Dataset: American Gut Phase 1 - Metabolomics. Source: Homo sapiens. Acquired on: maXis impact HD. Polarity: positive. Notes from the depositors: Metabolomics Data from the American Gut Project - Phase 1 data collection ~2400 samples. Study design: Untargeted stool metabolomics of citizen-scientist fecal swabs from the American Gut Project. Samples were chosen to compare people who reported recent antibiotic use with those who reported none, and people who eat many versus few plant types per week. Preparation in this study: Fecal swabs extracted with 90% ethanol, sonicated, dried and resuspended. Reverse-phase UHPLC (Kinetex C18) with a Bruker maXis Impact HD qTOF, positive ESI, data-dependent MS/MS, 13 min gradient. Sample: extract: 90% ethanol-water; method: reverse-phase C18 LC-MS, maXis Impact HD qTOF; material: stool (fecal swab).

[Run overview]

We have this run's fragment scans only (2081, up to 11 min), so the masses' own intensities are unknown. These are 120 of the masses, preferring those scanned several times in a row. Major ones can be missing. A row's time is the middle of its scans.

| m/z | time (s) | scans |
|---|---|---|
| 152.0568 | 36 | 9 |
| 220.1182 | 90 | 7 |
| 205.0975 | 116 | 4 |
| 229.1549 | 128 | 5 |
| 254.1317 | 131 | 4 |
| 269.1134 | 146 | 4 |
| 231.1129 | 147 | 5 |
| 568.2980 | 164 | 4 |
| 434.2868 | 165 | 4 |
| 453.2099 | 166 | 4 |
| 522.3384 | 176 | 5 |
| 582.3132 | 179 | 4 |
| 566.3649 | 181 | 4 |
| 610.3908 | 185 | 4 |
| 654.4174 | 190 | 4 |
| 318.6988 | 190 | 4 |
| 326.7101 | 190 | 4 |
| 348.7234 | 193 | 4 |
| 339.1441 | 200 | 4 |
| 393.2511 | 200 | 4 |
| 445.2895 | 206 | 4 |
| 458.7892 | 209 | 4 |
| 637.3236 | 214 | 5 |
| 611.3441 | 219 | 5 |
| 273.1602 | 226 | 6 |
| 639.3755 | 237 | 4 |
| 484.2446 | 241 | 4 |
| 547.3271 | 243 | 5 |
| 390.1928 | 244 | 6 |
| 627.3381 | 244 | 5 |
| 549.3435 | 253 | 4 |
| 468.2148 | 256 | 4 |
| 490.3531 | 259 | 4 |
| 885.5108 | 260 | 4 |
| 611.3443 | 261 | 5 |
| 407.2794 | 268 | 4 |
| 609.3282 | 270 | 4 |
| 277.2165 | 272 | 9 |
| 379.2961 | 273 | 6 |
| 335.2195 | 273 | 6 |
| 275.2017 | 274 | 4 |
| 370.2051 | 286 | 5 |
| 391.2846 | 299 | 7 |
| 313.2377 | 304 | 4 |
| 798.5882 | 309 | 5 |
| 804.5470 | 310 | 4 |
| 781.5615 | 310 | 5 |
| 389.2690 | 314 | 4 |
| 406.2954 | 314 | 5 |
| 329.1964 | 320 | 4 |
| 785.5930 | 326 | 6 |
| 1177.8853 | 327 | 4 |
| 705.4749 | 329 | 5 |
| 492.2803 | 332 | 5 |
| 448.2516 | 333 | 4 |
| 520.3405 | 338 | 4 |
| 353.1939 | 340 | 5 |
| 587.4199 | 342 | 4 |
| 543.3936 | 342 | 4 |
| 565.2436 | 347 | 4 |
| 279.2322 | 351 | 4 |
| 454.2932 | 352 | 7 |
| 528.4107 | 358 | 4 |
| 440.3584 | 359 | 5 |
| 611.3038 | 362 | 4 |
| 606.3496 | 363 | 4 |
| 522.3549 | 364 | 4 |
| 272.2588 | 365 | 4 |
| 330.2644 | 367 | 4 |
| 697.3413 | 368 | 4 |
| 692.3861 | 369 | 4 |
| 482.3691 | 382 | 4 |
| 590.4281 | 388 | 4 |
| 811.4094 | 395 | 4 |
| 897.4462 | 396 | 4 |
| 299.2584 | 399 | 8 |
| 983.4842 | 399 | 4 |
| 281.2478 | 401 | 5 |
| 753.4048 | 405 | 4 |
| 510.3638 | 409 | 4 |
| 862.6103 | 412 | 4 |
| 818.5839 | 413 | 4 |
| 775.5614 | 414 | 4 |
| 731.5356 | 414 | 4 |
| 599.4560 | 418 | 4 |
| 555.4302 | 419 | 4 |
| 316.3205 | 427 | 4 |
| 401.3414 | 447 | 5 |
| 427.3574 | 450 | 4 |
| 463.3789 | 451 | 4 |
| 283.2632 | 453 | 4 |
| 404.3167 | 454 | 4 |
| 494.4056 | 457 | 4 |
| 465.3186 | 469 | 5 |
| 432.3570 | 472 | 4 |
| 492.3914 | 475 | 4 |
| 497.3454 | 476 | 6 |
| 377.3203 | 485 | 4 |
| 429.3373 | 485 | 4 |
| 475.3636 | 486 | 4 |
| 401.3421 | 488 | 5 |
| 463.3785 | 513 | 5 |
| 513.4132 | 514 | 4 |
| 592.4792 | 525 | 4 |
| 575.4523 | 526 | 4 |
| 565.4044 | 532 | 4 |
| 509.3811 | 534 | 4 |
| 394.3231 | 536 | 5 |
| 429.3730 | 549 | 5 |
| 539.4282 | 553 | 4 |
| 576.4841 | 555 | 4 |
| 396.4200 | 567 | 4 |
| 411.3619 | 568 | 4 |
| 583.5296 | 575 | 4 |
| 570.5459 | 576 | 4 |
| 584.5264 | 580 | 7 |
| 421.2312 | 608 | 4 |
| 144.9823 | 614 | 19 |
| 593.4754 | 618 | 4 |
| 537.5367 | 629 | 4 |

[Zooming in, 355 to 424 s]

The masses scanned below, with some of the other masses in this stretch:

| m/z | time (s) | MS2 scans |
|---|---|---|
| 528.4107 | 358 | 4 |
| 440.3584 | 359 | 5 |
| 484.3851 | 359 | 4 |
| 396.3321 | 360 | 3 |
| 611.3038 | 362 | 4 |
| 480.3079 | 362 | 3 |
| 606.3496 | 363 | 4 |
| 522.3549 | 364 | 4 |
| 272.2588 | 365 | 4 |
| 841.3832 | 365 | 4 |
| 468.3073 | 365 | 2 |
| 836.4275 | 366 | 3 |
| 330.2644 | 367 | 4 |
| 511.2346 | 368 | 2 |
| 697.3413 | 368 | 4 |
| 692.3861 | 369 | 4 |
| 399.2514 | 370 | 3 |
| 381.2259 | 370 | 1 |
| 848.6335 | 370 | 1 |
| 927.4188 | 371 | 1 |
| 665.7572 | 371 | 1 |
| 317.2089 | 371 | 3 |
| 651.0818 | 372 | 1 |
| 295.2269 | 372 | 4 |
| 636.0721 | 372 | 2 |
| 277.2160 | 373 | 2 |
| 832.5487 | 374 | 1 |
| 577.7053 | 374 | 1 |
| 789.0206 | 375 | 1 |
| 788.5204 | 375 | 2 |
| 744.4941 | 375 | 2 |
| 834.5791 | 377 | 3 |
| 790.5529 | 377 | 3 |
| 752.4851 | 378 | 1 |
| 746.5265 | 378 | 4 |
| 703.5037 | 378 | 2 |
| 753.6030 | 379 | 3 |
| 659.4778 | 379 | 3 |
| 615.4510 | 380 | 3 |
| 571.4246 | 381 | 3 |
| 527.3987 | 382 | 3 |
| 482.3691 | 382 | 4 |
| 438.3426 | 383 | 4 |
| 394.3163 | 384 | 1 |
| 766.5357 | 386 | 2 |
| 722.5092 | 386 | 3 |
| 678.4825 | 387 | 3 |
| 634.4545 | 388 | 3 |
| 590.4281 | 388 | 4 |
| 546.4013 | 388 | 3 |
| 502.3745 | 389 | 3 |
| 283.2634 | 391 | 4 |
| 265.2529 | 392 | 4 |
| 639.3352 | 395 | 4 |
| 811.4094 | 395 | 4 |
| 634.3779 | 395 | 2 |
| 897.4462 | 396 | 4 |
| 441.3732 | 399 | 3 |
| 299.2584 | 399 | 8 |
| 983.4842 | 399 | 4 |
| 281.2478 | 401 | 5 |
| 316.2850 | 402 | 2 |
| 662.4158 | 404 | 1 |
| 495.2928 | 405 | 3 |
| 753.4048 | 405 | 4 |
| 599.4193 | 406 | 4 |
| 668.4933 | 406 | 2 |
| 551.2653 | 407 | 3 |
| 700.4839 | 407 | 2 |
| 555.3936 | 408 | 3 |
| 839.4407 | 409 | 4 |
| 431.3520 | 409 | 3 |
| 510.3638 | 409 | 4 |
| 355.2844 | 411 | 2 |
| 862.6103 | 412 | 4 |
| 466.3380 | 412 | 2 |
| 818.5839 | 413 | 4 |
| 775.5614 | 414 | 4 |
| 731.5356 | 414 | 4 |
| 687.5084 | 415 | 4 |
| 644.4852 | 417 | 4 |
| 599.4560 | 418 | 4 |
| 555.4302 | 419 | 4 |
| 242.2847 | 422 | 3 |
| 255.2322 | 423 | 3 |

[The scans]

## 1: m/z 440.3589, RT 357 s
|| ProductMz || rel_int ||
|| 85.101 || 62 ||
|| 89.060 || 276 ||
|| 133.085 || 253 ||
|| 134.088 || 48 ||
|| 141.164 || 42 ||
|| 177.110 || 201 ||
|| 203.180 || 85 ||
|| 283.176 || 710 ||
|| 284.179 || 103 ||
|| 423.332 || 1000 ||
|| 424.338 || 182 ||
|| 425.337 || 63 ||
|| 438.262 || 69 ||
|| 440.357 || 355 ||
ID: [M+NH4]+ of C22H46O7; a weak lead is CCCCCCCCCCOCCOCCOCCOCCOCCOCCO or something close to it. (p = 0.61).
Annotated peaks:
  440.357 C22H50NO7+ (precursor)
  423.332 C22H47O7+ (NH3 lost)
  283.176 C12H27O7+ (C10H23N lost)
  203.180 C15H23+
  141.164 C10H21+
  133.085 C6H13O3+
  89.060 C4H9O2+
  85.101 C6H13+

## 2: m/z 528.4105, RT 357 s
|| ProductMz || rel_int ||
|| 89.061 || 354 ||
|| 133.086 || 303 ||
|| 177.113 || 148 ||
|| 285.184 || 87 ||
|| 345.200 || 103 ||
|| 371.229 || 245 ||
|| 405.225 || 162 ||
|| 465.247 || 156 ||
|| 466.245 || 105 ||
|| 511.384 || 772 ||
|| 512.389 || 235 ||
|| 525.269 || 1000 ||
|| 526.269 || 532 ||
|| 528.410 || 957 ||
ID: C26H58NO9+; most likely C26H54O9 as [M+NH4]+. No structure assigned.

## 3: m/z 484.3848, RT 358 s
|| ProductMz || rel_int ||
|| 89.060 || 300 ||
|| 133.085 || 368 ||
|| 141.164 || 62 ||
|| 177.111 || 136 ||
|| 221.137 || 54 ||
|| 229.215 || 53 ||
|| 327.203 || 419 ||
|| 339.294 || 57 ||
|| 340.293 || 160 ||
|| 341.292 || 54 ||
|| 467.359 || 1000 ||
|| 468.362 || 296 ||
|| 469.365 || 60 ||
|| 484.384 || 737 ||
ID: [M+NH4]+ of C24H50O8; a weak lead is CCCCCCCCCCOCCOCCOCCOCCOCCOCCOCCO or something close to it. (p = 0.57).
Annotated peaks:
  484.384 C24H54NO8+ (precursor)
  467.359 C24H51O8+ (NH3 lost)
  327.203 C14H31O8+ (C10H23N lost)
  141.164 C10H21+
  133.085 C6H13O3+
  89.060 C4H9O2+

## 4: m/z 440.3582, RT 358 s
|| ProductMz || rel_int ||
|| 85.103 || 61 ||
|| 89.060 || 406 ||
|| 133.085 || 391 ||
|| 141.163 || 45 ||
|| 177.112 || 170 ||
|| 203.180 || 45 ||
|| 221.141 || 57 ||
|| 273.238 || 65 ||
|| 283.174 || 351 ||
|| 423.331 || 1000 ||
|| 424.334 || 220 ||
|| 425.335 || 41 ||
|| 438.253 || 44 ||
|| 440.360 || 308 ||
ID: [M+NH4]+ of C22H46O7; a weak lead is CCCCCCCCCCOCCOCCOCCOCCOCCOCCO or something close to it. (p = 0.62). Class: Organooxygen compounds.
Annotated peaks:
  440.360 C22H50NO7+ (precursor)
  423.331 C22H47O7+ (NH3 lost)
  203.180 C15H23+
  177.112 C8H17O4+
  133.085 C6H13O3+
  89.060 C4H9O2+

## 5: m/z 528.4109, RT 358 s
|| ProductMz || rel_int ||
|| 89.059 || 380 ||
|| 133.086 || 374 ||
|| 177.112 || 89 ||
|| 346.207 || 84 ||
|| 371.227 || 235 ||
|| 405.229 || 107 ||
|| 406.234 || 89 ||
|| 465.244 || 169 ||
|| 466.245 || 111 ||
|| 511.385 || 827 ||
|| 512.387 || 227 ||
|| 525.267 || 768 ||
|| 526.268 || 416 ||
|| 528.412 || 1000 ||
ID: C26H58NO9+; most likely C26H54O9 as [M+NH4]+. No structure assigned.

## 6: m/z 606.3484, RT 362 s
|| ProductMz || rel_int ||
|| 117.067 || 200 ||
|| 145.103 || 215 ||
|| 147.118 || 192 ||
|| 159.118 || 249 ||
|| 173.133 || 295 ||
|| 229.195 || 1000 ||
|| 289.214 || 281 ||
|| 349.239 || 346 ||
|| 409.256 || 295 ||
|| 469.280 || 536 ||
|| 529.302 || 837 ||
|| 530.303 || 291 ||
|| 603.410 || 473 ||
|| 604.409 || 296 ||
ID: Best ion formula, uncertain: C29H52NO12+. This scan alone may not settle the call. (p = 0.81).
Annotated peaks:
  529.302 C27H45O10+ (C2H7NO2 lost)
  469.280 C25H41O8+ (C4H11NO4 lost)
  349.239 C21H33O4+
  229.195 C17H25+
  173.133 C13H17+
  159.118 C12H15+
  147.118 C11H15+

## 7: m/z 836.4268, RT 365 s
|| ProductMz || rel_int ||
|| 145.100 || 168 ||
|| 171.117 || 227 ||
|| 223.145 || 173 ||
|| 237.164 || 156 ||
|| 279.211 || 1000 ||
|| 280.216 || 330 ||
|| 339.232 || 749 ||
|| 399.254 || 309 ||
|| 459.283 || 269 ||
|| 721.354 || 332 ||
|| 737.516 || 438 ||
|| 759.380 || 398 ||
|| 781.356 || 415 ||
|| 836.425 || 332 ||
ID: Best ion formula, uncertain: C39H66NO18+. This scan alone may not settle the call. (p = 0.79).
Annotated peaks:
  836.425 C39H66NO18+ (precursor)
  759.380 C37H59O16+ (C2H7NO2 lost)
  721.354 C33H55NO16+•
  459.283 C23H41NO8+•
  399.254 C25H35O4+
  339.232 C23H31O2+
  279.211 C21H27+
  237.164 C18H21+
  171.117 C13H15+

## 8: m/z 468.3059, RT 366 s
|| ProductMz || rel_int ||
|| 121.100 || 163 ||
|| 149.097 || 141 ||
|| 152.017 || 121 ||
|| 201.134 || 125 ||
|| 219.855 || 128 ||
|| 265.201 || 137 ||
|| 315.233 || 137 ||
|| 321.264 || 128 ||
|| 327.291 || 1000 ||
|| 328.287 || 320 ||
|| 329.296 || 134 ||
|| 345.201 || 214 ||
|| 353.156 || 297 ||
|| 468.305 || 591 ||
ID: Small ions: 149.097 C10H13O+.

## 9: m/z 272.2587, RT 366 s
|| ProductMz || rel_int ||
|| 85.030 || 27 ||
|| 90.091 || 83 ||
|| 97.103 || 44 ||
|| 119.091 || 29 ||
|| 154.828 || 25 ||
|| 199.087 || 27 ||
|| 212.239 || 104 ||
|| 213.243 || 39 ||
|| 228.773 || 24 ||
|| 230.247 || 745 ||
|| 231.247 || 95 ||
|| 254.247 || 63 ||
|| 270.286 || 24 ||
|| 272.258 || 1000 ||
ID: Ion formula C16H34NO2+; adduct and structure open. This scan alone may not settle the call.

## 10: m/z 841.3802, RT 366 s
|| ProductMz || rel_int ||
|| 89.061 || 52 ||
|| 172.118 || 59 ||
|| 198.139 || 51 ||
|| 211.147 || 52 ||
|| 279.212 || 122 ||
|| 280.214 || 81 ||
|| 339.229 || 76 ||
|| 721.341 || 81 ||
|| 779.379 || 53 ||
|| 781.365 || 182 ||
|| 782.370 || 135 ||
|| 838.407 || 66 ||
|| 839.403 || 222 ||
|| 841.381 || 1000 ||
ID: No annotation.

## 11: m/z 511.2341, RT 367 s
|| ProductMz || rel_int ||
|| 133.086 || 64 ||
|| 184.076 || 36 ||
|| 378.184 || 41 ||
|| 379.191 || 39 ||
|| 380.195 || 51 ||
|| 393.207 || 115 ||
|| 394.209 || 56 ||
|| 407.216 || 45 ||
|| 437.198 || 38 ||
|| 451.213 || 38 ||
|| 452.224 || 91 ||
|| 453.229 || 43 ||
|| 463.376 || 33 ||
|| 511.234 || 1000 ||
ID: Mass differences fit C2H4O2 to 451.213, C5H8O4 to 379.191. Small ions: 133.086 C6H13O3+. Commonly read as 133.086 (polyethylene glycol unit), though other structures fit.

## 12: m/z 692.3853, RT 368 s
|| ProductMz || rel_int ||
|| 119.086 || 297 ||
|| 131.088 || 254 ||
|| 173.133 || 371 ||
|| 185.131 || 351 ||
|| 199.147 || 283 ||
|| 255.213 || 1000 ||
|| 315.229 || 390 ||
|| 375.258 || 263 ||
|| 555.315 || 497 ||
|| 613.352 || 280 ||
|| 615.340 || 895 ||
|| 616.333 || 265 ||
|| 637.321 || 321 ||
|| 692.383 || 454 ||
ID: Best ion formula, uncertain: C33H58NO14+. This scan alone may not settle the call.

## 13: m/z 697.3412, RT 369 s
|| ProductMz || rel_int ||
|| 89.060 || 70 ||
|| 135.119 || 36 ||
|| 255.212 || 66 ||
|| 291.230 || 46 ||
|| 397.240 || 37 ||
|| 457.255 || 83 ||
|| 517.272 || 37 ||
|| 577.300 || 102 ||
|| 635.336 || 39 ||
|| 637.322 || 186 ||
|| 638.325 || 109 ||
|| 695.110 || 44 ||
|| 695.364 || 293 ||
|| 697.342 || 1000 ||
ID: Best ion formula, uncertain: C33H54NaO14+. This scan alone may not settle the call. (p = 0.76).
Annotated peaks:
  697.342 C33H54NaO14+ (precursor)
  638.325 C31H51NaO12+•
  457.255 C25H38NaO6+
  291.230 C17H32NaO2+
  255.212 C19H27+
  89.060 C4H9O2+

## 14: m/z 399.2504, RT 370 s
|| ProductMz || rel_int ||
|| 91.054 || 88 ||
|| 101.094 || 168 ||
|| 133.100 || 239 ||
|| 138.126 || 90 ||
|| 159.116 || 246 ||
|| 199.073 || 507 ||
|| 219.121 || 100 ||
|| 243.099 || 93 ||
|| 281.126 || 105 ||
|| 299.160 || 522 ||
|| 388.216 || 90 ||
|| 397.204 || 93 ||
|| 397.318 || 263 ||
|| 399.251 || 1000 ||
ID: Ion formula C18H40O7P+; adduct and structure open.

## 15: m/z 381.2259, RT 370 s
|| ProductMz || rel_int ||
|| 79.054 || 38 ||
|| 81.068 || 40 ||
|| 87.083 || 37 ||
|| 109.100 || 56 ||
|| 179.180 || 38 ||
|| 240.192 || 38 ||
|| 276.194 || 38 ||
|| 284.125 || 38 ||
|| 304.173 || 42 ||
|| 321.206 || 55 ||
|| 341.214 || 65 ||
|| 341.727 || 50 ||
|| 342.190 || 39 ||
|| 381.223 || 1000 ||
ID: Best ion formula, uncertain: C19H34NaO6+. This scan alone may not settle the call.

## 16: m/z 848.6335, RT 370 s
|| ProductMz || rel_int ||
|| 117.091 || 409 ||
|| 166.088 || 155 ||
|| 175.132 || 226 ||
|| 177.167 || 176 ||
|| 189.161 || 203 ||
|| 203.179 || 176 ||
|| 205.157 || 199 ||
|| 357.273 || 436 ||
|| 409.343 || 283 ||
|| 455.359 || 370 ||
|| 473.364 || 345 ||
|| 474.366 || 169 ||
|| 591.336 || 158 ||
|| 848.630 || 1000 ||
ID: Best ion formula, uncertain: C42H90NO15+. Another ion of the same compound would help confirm this.

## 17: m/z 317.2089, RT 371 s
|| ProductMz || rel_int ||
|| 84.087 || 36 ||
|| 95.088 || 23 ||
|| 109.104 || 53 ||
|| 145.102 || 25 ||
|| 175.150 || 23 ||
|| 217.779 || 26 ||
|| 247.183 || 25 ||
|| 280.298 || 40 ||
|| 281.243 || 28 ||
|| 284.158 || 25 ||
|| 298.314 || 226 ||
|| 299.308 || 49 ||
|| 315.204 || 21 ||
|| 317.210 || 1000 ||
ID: Ion formula C18H30NaO3+; adduct and structure open. Another ion of the same compound would help confirm this.

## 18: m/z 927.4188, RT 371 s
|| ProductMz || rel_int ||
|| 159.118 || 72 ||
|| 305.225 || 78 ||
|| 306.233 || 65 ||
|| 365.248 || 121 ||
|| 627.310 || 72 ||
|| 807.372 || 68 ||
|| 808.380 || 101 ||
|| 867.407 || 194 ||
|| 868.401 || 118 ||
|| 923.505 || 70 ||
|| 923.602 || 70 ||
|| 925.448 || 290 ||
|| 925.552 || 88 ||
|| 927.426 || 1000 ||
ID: Unassigned.

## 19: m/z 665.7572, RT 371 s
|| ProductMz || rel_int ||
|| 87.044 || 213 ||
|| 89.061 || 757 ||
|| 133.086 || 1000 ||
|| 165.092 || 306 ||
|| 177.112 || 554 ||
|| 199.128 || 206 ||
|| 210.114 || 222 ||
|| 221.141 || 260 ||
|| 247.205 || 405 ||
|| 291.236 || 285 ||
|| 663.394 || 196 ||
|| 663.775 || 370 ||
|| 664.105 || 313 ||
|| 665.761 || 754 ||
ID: Small ions: 133.086 C6H13O3+, 87.044 C4H7O2+. Commonly read as 133.086 (polyethylene glycol unit), though other structures fit.

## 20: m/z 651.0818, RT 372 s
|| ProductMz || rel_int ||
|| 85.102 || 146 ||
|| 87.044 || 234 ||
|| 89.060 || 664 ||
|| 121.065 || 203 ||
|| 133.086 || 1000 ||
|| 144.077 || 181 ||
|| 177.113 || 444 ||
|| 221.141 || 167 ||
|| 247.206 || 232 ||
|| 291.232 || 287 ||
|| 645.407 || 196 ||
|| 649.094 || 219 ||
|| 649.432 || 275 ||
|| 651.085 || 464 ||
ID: Small ions: 133.086 C6H13O3+, 89.060 C4H9O2+, 87.044 C4H7O2+, 85.102 C6H13+. Commonly read as 133.086 (polyethylene glycol unit), 89.060 (polyethylene glycol unit), though other structures fit.

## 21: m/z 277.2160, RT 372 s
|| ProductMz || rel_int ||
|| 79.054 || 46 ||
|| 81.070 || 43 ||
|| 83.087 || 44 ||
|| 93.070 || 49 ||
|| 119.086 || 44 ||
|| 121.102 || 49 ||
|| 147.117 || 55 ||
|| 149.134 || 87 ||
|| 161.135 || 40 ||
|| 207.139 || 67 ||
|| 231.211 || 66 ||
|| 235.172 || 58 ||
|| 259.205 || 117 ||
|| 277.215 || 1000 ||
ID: Ion formula C18H29O2+; adduct and structure open.

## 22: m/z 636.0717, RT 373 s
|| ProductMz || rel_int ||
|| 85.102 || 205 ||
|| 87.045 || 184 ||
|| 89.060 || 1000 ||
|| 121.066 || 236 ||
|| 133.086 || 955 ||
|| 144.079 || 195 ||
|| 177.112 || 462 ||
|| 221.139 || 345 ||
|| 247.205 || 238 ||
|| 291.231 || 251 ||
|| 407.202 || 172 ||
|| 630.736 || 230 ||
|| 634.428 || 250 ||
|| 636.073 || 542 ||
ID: Small ions: 133.086 C6H13O3+, 89.060 C4H9O2+, 87.045 C4H7O2+. Commonly read as 133.086 (polyethylene glycol unit), 89.060 (polyethylene glycol unit), though other structures fit.

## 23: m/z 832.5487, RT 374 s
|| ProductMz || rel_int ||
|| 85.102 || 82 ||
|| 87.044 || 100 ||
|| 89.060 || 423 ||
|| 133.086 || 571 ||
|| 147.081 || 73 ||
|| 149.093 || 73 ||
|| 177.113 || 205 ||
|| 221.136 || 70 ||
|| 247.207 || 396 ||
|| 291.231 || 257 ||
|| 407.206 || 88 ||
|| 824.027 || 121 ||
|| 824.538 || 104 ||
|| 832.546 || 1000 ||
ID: Small ions: 133.086 C6H13O3+, 89.060 C4H9O2+, 87.044 C4H7O2+. Commonly read as 133.086 (polyethylene glycol unit), 89.060 (polyethylene glycol unit), though other structures fit.

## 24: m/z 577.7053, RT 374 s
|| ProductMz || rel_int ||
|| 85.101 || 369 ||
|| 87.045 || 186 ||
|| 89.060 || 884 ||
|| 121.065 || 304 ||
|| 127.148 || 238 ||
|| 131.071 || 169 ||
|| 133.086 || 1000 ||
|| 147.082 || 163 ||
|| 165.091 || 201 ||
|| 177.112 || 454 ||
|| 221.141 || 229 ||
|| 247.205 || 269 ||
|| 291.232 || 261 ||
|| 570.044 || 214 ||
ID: Small ions: 133.086 C6H13O3+, 131.071 C6H11O3+, 127.148 C9H19+, 121.065 C8H9O+, 89.060 C4H9O2+, 87.045 C4H7O2+, 85.101 C6H13+. Commonly read as 133.086 (polyethylene glycol unit), 89.060 (polyethylene glycol unit), though other structures fit.

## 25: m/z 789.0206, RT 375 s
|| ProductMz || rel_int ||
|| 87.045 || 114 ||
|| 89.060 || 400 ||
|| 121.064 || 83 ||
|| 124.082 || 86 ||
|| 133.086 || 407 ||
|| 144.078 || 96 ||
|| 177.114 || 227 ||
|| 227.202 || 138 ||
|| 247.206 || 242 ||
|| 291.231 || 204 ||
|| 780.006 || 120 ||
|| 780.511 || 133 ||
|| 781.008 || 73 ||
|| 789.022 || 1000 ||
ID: Small ions: 133.086 C6H13O3+, 89.060 C4H9O2+, 87.045 C4H7O2+. Commonly read as 133.086 (polyethylene glycol unit), 89.060 (polyethylene glycol unit), though other structures fit.

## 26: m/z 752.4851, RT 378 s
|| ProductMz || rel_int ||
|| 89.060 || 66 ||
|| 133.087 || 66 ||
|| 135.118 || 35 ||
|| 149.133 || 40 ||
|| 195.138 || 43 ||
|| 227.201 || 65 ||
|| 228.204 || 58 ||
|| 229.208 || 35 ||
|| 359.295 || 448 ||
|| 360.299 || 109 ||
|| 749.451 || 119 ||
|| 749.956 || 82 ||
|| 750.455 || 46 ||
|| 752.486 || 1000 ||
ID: Small ions: 149.133 C11H17+, 133.087 C6H13O3+, 89.060 C4H9O2+.

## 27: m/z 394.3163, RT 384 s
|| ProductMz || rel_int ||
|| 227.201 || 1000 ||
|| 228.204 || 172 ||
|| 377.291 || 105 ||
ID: C20H44NO6+; most likely C20H40O6 as [M+NH4]+. No structure assigned. Some main peaks are unassigned, so the spectrum may be mixed.

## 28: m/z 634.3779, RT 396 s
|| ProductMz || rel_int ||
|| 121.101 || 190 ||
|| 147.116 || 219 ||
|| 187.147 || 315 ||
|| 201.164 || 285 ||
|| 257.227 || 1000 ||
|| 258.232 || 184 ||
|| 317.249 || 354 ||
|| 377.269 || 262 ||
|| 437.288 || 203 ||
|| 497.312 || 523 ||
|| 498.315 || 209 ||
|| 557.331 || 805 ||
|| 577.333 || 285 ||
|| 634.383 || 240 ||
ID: Small ions: 121.101 C9H13+.

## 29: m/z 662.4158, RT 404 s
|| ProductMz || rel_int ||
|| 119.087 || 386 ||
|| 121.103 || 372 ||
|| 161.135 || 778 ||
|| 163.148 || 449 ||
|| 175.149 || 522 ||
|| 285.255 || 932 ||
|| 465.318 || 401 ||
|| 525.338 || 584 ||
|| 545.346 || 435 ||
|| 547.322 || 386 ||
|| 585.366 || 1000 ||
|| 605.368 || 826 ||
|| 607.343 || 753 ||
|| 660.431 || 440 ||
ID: Best ion formula, uncertain: C34H61O12+. The selected precursor is its M+1 isotope peak.

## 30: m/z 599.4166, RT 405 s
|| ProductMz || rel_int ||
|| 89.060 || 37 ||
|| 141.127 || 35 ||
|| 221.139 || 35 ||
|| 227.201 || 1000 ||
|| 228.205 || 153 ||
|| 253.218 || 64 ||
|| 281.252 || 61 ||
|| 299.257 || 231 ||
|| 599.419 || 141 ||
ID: Ion formula C33H59O9+; adduct and structure open. This scan alone may not settle the call. (p = 0.93).
Annotated peaks:
  599.419 C33H59O9+ (precursor)
  299.257 C18H35O3+
  227.201 C14H27O2+
Possible structures for C33H60O10 [M+H-H2O]+ (probability):
  Nonoxynol-9, CCCCCCCCCc1ccc(OCCOCCOCCOCCOCCOCCOCCOCCOCCO)cc1, p=21%
  none of these, p=79%

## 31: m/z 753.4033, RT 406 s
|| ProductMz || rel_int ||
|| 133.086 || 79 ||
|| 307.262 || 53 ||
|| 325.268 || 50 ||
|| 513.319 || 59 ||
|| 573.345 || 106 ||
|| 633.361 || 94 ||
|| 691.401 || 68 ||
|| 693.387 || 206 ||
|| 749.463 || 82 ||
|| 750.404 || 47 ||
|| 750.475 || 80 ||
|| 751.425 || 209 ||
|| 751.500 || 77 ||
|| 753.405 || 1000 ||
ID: Small ions: 133.086 C6H13O3+. Commonly read as 133.086 (polyethylene glycol unit), though other structures fit.

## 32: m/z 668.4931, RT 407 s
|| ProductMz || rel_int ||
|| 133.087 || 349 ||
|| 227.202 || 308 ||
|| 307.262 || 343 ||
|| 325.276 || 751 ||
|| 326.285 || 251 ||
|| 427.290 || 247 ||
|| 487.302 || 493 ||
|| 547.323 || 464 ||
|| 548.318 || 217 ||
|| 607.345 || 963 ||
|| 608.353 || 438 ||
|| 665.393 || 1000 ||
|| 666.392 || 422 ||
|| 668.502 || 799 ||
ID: Best ion formula, uncertain: C34H70NO11+. This spectrum alone may not be enough to confirm it.

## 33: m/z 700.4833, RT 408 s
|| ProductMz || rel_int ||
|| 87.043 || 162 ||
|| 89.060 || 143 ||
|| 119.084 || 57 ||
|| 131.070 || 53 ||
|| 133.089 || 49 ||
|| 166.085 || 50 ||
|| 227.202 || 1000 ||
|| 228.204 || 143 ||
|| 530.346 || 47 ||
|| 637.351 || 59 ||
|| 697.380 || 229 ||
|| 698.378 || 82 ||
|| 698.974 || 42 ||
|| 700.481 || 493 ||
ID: [M+NH4]+ of C34H66O13; a weak lead is CCCCCCCCCCCC(=O)OCCOCCOCCOCCOCCOCCOCCOCCOCCOCCOC(C)=O or something close to it. This scan alone may not settle the call. (p = 0.69).
Annotated peaks:
  700.481 C34H70NO13+ (precursor)
  227.202 C14H27O2+
  131.070 C6H11O3+
  89.060 C4H9O2+

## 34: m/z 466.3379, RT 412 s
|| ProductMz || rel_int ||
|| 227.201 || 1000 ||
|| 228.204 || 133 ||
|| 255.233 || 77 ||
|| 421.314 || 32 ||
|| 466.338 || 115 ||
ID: [M+NH4]+ of C23H44O8; a weak lead is CCCCCCCCCCCC(=O)OCCOCCOCCOCCOCCC(=O)O or something close to it. (p = 0.62).
Annotated peaks:
  466.338 C23H48NO8+ (precursor)
  255.233 C16H31O2+
  227.201 C14H27O2+

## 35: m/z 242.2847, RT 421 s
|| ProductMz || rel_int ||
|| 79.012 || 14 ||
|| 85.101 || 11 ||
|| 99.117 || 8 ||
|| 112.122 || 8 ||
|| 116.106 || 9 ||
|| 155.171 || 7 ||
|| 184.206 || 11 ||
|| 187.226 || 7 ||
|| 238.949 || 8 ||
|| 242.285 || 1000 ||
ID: Ion formula C16H36N+; adduct and structure open.

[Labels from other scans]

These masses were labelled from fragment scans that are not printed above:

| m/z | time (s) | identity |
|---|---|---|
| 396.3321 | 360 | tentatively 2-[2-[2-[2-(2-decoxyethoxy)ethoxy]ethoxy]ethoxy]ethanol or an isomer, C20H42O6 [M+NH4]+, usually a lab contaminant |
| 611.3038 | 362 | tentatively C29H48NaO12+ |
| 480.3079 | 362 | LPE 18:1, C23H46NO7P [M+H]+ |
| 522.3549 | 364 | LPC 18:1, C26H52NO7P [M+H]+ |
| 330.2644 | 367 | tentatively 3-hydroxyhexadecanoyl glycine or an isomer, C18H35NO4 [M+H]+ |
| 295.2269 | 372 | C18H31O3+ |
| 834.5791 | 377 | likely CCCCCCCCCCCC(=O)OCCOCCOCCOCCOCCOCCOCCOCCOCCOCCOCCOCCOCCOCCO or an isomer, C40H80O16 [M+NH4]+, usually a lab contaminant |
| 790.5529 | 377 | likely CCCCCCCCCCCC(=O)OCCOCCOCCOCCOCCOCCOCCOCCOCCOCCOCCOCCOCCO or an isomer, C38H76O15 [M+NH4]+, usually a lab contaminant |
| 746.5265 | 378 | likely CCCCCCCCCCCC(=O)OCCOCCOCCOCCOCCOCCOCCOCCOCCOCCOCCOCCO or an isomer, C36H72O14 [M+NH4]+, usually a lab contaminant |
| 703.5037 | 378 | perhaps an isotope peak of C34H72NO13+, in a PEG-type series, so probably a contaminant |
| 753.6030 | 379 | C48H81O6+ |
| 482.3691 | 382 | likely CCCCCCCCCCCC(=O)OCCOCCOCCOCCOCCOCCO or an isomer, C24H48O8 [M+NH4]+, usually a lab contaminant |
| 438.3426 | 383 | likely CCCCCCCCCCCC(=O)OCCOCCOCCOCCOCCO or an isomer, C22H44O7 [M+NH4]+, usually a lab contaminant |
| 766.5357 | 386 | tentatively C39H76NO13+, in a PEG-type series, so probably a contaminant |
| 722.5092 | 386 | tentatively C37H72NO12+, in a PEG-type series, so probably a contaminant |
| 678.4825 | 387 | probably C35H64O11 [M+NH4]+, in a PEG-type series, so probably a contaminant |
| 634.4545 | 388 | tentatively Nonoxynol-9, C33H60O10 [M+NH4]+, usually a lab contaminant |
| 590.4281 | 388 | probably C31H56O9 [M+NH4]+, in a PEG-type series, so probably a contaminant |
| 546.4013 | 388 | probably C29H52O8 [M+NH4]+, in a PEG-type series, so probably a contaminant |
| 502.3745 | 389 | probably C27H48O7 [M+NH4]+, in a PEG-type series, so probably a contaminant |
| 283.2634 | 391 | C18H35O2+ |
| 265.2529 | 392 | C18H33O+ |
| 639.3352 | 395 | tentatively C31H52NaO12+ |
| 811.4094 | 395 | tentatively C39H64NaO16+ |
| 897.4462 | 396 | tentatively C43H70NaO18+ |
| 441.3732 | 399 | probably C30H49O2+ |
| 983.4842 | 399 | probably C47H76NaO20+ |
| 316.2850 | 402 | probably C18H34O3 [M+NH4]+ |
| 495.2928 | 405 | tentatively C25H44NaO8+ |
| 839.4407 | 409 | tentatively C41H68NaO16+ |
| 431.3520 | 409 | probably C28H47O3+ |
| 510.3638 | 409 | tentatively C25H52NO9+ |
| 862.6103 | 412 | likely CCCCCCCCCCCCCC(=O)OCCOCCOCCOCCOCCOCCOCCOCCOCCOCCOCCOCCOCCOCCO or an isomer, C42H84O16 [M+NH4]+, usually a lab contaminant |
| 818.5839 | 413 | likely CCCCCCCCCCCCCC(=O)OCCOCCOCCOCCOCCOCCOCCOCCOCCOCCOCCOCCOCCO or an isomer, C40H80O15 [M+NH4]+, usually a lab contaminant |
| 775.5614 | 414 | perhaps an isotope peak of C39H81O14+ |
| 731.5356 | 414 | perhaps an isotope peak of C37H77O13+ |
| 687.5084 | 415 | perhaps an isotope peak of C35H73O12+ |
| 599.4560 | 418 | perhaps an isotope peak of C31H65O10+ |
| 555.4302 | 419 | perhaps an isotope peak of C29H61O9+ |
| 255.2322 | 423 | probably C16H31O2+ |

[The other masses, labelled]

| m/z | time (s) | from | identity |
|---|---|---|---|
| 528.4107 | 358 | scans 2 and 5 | probably C26H54O9 [M+NH4]+, in a PEG-type series, so probably a contaminant |
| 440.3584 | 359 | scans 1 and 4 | tentatively CCCCCCCCCCOCCOCCOCCOCCOCCOCCO or an isomer, C22H46O7 [M+NH4]+, usually a lab contaminant |
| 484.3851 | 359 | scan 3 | tentatively CCCCCCCCCCOCCOCCOCCOCCOCCOCCOCCO or an isomer, C24H50O8 [M+NH4]+, usually a lab contaminant |
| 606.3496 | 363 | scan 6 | tentatively C29H52NO12+ |
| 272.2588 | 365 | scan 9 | probably C16H34NO2+ |
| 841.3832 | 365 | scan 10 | no label |
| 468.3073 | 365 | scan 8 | no label |
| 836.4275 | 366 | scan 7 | tentatively C39H66NO18+ |
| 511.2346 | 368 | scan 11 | no label |
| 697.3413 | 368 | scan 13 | tentatively C33H54NaO14+ |
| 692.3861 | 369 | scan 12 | tentatively C33H58NO14+ |
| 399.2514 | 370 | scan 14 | probably C18H40O7P+ |
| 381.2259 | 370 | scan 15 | tentatively C19H34NaO6+ |
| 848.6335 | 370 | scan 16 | tentatively C42H90NO15+ |
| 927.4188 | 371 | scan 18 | no label |
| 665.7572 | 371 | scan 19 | no label |
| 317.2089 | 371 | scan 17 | probably C18H30NaO3+ |
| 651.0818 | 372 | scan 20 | no label |
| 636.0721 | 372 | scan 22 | no label |
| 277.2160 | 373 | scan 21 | probably C18H29O2+ |
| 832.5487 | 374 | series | likely a PEG-type polymer or detergent, in a series 44.026 Da apart in neutral mass |
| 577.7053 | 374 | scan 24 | no label |
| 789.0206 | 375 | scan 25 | no label |
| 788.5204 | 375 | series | likely a PEG-type polymer or detergent, in a series 44.026 Da apart in neutral mass |
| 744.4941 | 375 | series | likely a PEG-type polymer or detergent, in a series 44.026 Da apart in neutral mass |
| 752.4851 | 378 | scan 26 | no label |
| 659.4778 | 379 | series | likely a PEG-type polymer or detergent, in a series 44.026 Da apart in neutral mass |
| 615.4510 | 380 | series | likely a PEG-type polymer or detergent, in a series 44.026 Da apart in neutral mass |
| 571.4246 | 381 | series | likely a PEG-type polymer or detergent, in a series 44.026 Da apart in neutral mass |
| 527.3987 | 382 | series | likely a PEG-type polymer or detergent, in a series 44.026 Da apart in neutral mass |
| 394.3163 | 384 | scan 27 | probably C20H40O6 [M+NH4]+ (the spectrum may be mixed) |
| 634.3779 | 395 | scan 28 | no label |
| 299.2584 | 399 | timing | probably [M+H]+ of the molecule that gives 316.2850 (C18H34O3) |
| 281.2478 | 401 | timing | probably [M+H-H2O]+ of the molecule that gives 316.2850 (C18H34O3) |
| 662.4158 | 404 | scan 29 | perhaps an isotope peak of C34H61O12+ |
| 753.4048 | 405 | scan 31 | no label |
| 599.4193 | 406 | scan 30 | probably C33H59O9+ |
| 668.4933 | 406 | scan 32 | tentatively C34H70NO11+ |
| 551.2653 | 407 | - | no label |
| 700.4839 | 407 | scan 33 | tentatively CCCCCCCCCCCC(=O)OCCOCCOCCOCCOCCOCCOCCOCCOCCOCCOC(C)=O or an isomer, C34H66O13 [M+NH4]+, usually a lab contaminant |
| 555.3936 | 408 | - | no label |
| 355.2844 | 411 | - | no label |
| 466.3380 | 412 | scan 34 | tentatively CCCCCCCCCCCC(=O)OCCOCCOCCOCCOCCC(=O)O or an isomer, C23H44O8 [M+NH4]+, usually a lab contaminant |
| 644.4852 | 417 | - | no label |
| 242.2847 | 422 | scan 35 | probably C16H36N+ |

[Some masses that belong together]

- At 402 s, 3 masses probably come from one molecule, C18H34O3: 316.2850 [M+NH4]+, 299.2584 [M+H]+ and 281.2478 [M+H-H2O]+.